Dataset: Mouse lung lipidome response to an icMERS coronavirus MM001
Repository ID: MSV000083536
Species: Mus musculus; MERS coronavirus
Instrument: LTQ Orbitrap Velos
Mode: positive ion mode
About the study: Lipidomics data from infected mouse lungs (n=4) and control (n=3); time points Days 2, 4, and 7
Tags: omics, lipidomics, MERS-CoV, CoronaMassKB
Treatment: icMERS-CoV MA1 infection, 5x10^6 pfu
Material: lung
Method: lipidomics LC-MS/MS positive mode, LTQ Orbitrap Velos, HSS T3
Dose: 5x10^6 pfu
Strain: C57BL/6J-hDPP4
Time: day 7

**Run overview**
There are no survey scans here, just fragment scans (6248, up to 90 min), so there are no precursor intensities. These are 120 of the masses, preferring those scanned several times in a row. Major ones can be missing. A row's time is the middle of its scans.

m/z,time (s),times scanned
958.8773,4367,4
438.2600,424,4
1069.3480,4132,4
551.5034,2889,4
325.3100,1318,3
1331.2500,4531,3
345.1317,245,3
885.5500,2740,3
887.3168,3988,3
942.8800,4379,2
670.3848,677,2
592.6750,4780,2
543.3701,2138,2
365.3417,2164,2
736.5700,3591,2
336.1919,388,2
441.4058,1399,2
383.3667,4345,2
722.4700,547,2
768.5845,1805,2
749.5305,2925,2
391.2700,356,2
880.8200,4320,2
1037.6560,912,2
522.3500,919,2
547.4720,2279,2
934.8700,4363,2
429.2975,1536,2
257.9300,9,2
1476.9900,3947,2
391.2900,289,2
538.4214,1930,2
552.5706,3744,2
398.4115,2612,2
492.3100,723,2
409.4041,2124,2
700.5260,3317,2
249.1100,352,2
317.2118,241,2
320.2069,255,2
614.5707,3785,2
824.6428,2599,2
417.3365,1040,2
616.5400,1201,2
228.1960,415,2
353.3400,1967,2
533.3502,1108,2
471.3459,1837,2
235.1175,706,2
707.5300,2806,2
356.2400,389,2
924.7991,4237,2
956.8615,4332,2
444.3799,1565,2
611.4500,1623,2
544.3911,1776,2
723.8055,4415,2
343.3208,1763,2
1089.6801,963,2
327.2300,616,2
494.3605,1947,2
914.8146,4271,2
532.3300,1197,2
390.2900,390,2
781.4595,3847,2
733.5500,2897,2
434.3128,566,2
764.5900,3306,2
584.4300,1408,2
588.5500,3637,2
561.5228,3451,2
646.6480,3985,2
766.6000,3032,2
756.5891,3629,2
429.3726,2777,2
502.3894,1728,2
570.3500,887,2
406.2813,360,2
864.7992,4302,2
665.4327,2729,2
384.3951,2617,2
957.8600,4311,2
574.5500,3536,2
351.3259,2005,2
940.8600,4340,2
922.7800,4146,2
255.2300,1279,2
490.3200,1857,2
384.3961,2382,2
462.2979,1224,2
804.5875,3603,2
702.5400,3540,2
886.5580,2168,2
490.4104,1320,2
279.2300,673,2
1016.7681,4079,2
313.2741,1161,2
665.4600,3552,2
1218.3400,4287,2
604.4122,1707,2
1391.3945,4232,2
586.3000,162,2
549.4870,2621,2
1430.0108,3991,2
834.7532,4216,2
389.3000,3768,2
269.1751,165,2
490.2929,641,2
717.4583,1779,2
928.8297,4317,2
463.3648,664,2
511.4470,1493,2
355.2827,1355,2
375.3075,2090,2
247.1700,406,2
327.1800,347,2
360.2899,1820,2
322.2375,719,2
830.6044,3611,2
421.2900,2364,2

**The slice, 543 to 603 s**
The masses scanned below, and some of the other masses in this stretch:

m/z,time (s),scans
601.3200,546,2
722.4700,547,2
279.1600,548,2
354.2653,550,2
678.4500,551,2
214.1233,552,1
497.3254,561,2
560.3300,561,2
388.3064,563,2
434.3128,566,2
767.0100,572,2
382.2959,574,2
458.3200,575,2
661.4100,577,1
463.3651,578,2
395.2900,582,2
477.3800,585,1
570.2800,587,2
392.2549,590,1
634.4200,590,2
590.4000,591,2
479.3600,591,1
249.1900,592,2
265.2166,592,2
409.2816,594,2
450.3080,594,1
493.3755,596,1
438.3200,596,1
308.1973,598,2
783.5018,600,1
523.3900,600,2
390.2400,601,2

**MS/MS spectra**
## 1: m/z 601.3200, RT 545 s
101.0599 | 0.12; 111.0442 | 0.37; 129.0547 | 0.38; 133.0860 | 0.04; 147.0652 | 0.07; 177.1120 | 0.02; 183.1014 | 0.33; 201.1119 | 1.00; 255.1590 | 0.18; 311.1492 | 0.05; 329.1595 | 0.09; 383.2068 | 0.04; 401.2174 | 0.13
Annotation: [M+H]+ of C30H48O12, probably (AA-BD)3 cyclic, O=C1CCCCC(=O)OCCCCOC(=O)CCCCC(=O)OCCCCOC(=O)CCCCC(=O)OCCCCO1. Estimated probability 0.81. Likely class: Carboxylic acids and derivatives.
Fragment ions: 401.2174: C20H33O8+; 329.1595: C16H25O7+; 311.1492: C16H23O6+; 255.1590: C14H23O4+; 201.1119: C10H17O4+; 183.1014: C10H15O3+; 147.0652: C6H11O4+; 129.0547: C6H9O3+; 111.0442: C6H7O2+; 101.0599: C5H9O2+
Ranked candidates for C30H48O12 [M+H]+: (AA-BD)3 cyclic, O=C1CCCCC(=O)OCCCCOC(=O)CCCCC(=O)OCCCCOC(=O)CCCCC(=O)OCCCCO1: 81%; other: 19%

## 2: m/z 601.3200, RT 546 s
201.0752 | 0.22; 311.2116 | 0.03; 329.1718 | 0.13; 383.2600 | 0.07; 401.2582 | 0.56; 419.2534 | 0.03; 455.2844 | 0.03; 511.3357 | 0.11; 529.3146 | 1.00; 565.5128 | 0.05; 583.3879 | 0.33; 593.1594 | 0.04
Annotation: Composition C30H49O12+; not identified further. This scan alone may not settle the call. Much of the strong signal is not assigned to this ion.

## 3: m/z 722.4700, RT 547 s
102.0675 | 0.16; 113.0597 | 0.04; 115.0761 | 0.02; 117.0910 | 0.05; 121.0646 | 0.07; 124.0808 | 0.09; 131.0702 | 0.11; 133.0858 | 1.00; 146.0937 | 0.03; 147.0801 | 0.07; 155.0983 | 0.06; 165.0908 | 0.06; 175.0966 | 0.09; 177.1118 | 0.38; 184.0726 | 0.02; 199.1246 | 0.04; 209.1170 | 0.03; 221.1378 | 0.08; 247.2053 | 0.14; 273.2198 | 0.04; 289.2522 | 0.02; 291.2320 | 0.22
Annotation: Tentative formulas, best first: C40H69NO8P+, score 0.10.

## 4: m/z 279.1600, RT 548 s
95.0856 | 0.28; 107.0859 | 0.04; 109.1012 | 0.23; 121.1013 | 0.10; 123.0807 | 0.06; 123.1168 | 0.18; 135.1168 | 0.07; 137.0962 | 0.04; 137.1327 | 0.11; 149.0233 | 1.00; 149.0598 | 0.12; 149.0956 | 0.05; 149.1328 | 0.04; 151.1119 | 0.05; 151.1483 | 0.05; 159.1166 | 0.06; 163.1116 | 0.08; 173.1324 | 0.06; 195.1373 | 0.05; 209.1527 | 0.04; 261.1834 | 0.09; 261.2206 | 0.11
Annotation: C16H23O4+; most likely C16H22O4 as [M+H]+. No structure assigned. Estimated probability 0.89. Likely class: Benzene and substituted derivatives. This scan alone may not settle the call.
Fragment ions: 209.1527: C13H21O2+ loss of C3H2O2; 195.1373: C12H19O2+ loss of C4H4O2; 173.1324: C13H17+; 163.1116: C11H15O+; 159.1166: C12H15+; 151.1483: C11H19+; 151.1119: C10H15O+; 149.1328: C11H17+; 149.0956: C10H13O+; 149.0598: C9H9O2+; 149.0233: C8H5O3+; 137.1327: C10H17+; 137.0962: C9H13O+; 135.1168: C10H15+; 123.1168: C9H15+; 123.0807: C8H11O+; 121.1013: C9H13+; 109.1012: C8H13+; 107.0859: C8H11+; 95.0856: C7H11+
Ranked candidates for C16H22O4 [M+H]+: Dibutyl phthalate, CCCCOC(=O)c1ccccc1C(=O)OCCCC: 16%; Diisobutyl phthalate, CC(C)COC(=O)c1ccccc1C(=O)OCC(C)C: 7%; Octyl hydrogen phthalate, CCCCCCCCOC(=O)c1ccccc1C(=O)O: 5%; MEHP, CCCCC(CC)COC(=O)c1ccccc1C(=O)O: 4%; other: 68%

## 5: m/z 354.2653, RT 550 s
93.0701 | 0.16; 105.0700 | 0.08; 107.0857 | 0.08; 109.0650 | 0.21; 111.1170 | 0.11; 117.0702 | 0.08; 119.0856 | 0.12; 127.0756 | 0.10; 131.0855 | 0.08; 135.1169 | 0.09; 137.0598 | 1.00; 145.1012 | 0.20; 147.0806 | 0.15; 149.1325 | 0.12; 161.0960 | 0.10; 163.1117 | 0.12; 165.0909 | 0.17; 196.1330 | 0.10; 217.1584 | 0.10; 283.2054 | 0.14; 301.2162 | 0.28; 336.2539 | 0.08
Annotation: Tentative composition C20H36NO4+. Estimated probability 0.67.
Fragment ions: 336.2539: C20H34NO3+ loss of H2O; 301.2162: C20H29O2+ loss of 2 H2O + NH3; 283.2054: C20H27O+; 196.1330: C11H18NO2+; 165.0909: C10H13O2+; 163.1117: C11H15O+; 161.0960: C11H13O+; 149.1325: C11H17+; 147.0806: C10H11O+; 145.1012: C11H13+; 137.0598: C8H9O2+; 135.1169: C10H15+; 131.0855: C10H11+; 127.0756: C7H11O2+; 119.0856: C9H11+; 117.0702: C9H9+; 111.1170: C8H15+; 109.0650: C7H9O+; 107.0857: C8H11+; 105.0700: C8H9+; 93.0701: C7H9+

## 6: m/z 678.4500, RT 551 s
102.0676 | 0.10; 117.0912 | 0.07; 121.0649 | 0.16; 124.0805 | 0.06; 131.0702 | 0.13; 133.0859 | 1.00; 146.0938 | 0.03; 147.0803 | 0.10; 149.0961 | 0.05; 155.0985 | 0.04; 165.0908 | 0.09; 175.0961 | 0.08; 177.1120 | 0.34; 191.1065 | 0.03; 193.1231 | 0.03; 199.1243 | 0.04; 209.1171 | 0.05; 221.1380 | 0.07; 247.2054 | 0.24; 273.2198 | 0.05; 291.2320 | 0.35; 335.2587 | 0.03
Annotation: Tentative formulas, best first: C38H65NO7P+, score 0.22.

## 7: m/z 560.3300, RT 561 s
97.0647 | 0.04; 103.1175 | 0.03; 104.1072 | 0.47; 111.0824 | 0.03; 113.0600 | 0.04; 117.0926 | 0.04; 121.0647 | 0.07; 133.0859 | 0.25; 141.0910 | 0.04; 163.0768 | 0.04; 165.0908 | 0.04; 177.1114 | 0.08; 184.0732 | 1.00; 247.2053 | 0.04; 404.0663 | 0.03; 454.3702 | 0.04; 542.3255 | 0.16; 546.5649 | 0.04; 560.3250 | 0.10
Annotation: C28H51NO8P+; most likely C28H50NO8P as [M+H]+. No structure assigned. Estimated probability 0.93. Likely class: Glycerophospholipids.
Fragment ions: 542.3255: C28H49NO7P+ loss of H2O; 247.2053: C17H27O+; 184.0732: C5H15NO4P+; 165.0908: C10H13O2+; 141.0910: C8H13O2+; 121.0647: C8H9O+; 113.0600: C6H9O2+; 104.1072: C5H14NO+

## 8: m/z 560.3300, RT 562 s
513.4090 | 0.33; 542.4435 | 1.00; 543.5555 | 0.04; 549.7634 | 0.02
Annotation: Composition C28H51NO8P+; not identified further. This scan alone may not settle the call. Much of the strong signal is not assigned to this ion.

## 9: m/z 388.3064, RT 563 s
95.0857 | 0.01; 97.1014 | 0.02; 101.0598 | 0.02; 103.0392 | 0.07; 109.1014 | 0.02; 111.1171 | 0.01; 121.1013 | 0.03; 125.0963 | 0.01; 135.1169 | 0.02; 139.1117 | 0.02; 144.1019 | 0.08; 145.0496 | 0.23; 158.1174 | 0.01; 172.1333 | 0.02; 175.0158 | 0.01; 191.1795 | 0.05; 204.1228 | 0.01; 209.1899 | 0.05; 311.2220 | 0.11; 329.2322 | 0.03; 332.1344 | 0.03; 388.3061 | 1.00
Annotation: Tentatively the lipid CAR 14:0;O (C21H41NO5, [M+H]+). Estimated probability 0.66.
Fragment ions: 388.3061: C21H42NO5+ (precursor); 329.2322: C18H33O5+ loss of C3H9N; 311.2220: C18H31O4+; 209.1899: C14H25O+; 204.1228: C9H18NO4+; 191.1795: C14H23+; 172.1333: C9H18NO2+; 158.1174: C8H16NO2+; 145.0496: C6H9O4+; 144.1019: C7H14NO2+; 139.1117: C9H15O+; 135.1169: C10H15+; 125.0963: C8H13O+; 121.1013: C9H13+; 111.1171: C8H15+; 109.1014: C8H13+; 103.0392: C4H7O3+; 101.0598: C5H9O2+; 97.1014: C7H13+; 95.0857: C7H11+

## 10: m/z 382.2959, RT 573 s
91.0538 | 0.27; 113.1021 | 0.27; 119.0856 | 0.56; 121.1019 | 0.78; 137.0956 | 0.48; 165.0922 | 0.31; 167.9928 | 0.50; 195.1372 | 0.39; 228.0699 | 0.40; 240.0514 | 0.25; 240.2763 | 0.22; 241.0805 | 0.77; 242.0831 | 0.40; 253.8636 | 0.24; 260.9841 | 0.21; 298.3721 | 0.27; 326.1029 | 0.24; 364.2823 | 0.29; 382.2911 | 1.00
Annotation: Composition C22H40NO4+; not identified further.

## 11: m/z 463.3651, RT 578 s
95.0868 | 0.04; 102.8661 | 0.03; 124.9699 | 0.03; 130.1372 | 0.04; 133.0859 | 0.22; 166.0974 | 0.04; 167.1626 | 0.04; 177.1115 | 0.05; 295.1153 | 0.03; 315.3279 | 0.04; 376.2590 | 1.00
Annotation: Tentative formulas, best first: C26H47N4O3+, score 0.21.

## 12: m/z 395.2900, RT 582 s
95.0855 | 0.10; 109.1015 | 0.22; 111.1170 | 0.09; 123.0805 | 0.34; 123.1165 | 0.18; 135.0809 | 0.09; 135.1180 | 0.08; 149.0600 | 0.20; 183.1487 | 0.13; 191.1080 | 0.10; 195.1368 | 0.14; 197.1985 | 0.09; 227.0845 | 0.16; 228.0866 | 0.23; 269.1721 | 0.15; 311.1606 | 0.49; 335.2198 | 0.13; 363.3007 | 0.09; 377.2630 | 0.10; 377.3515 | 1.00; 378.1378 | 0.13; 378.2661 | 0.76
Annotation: Tentative composition C22H39N2O4+. Estimated probability 0.60.
Fragment ions: 378.2661: C22H36NO4+ loss of NH3; 335.2198: C20H31O4+ loss of C2H8N2; 195.1368: C12H19O2+; 191.1080: C12H15O2+; 183.1487: C10H19N2O+; 149.0600: C9H9O2+; 135.1180: C10H15+; 135.0809: C9H11O+; 123.1165: C9H15+; 123.0805: C8H11O+; 111.1170: C8H15+; 109.1015: C8H13+; 95.0855: C7H11+

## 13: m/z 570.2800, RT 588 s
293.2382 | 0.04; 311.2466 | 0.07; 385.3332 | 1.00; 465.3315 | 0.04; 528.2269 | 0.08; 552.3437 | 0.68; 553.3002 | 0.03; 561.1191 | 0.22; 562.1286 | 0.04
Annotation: Composition C28H45NO9P+; not identified further. This scan alone may not settle the call.

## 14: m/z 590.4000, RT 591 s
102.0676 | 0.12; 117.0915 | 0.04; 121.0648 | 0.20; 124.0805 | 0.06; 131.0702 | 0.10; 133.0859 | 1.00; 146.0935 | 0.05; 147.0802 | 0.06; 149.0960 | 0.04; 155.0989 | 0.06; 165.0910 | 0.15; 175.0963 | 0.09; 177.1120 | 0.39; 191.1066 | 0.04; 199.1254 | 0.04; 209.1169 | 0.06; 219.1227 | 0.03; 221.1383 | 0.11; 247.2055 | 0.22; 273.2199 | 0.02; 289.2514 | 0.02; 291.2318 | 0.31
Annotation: Tentative formulas, best first: C29H56N3O9+, score 0.24.

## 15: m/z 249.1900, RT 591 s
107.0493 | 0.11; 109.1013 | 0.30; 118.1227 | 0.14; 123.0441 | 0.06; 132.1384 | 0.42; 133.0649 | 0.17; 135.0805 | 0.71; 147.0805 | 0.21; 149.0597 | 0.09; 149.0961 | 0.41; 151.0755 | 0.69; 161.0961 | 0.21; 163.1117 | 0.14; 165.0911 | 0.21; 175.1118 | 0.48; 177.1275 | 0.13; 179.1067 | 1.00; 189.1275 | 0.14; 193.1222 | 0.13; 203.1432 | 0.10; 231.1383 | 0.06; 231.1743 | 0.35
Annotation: No annotation.

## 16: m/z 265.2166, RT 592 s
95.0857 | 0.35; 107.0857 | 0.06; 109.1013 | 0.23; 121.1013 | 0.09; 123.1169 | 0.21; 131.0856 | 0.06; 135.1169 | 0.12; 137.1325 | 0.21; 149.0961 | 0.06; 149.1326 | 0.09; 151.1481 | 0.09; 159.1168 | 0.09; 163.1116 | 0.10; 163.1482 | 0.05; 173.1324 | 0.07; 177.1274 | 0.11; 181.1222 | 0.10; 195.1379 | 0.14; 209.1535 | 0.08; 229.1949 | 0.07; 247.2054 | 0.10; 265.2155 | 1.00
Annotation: Composition C17H29O2+; not identified further. Estimated probability 1.00.
Fragment ions: 265.2155: C17H29O2+ (precursor); 247.2054: C17H27O+ loss of H2O; 229.1949: C17H25+ loss of 2 H2O; 209.1535: C13H21O2+ loss of C4H8; 195.1379: C12H19O2+ loss of C5H10; 181.1222: C11H17O2+ loss of C6H12; 177.1274: C12H17O+ loss of C5H12O; 163.1482: C12H19+; 163.1116: C11H15O+; 151.1481: C11H19+; 149.1326: C11H17+; 149.0961: C10H13O+; 137.1325: C10H17+; 135.1169: C10H15+; 131.0856: C10H11+; 123.1169: C9H15+; 121.1013: C9H13+; 109.1013: C8H13+; 107.0857: C8H11+; 95.0857: C7H11+

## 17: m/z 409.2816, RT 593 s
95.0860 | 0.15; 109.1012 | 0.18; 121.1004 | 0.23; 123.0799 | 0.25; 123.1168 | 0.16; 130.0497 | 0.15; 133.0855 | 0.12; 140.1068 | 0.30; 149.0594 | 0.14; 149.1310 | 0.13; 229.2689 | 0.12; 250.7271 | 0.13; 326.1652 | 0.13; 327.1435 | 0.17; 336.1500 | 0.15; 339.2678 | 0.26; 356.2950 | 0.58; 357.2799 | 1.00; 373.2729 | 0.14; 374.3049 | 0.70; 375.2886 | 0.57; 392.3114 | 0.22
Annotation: Tentative composition C21H37N4O4+. Another ion of the same compound would help confirm this.

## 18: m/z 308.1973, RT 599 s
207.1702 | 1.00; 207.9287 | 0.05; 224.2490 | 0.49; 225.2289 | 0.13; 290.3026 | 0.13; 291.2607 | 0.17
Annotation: Tentative composition C16H26N3O3+. This scan alone may not settle the call.

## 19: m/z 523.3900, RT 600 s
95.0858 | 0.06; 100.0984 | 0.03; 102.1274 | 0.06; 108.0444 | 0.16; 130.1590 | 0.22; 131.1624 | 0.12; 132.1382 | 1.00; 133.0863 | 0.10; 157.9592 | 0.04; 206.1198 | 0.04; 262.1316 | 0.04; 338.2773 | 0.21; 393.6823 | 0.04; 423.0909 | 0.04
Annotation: By mass alone: 132.1382 C7H18NO+, 130.1590 C8H20N+, 102.1274 C6H16N+, 95.0858 C7H11+.

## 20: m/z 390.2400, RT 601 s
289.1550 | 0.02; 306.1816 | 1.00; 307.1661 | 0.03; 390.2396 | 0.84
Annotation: C21H32N3O4+; most likely C21H31N3O4 as [M+H]+. No structure assigned. Estimated probability 0.76.
Fragment ions: 390.2396: C21H32N3O4+ (precursor); 306.1816: C16H24N3O3+ loss of C5H8O

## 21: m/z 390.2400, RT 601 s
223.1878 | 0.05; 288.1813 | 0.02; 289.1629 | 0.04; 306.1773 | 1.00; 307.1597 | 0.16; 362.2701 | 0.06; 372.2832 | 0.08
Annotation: Composition C21H32N3O4+; not identified further. This scan alone may not settle the call. Much of the strong signal is not assigned to this ion.

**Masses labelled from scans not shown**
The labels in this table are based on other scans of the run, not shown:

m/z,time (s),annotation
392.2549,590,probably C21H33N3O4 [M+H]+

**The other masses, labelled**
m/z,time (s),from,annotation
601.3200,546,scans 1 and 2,"likely (AA-BD)3 cyclic, C30H48O12 [M+H]+, usually a lab contaminant"
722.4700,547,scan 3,unknown
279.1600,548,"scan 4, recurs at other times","probably C16H22O4 [M+H]+ (perhaps background, or a peak's tail)"
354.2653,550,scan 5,tentatively C20H36NO4+
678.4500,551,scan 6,unknown
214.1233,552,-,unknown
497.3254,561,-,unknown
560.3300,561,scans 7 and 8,probably C28H50NO8P [M+H]+
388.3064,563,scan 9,"tentatively CAR 14:0;O, C21H41NO5 [M+H]+"
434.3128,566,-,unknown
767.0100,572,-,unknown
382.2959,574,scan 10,probably C22H40NO4+
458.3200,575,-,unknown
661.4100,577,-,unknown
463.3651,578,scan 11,unknown
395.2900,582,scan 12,tentatively C22H39N2O4+
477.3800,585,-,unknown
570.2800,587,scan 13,probably C28H45NO9P+
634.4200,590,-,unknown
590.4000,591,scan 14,unknown
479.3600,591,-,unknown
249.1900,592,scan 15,unknown
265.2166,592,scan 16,C17H29O2+
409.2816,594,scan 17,tentatively C21H37N4O4+
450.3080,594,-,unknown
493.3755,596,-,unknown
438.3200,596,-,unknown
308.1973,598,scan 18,tentatively C16H26N3O3+
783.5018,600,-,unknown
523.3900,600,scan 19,unknown
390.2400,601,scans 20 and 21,probably C21H31N3O4 [M+H]+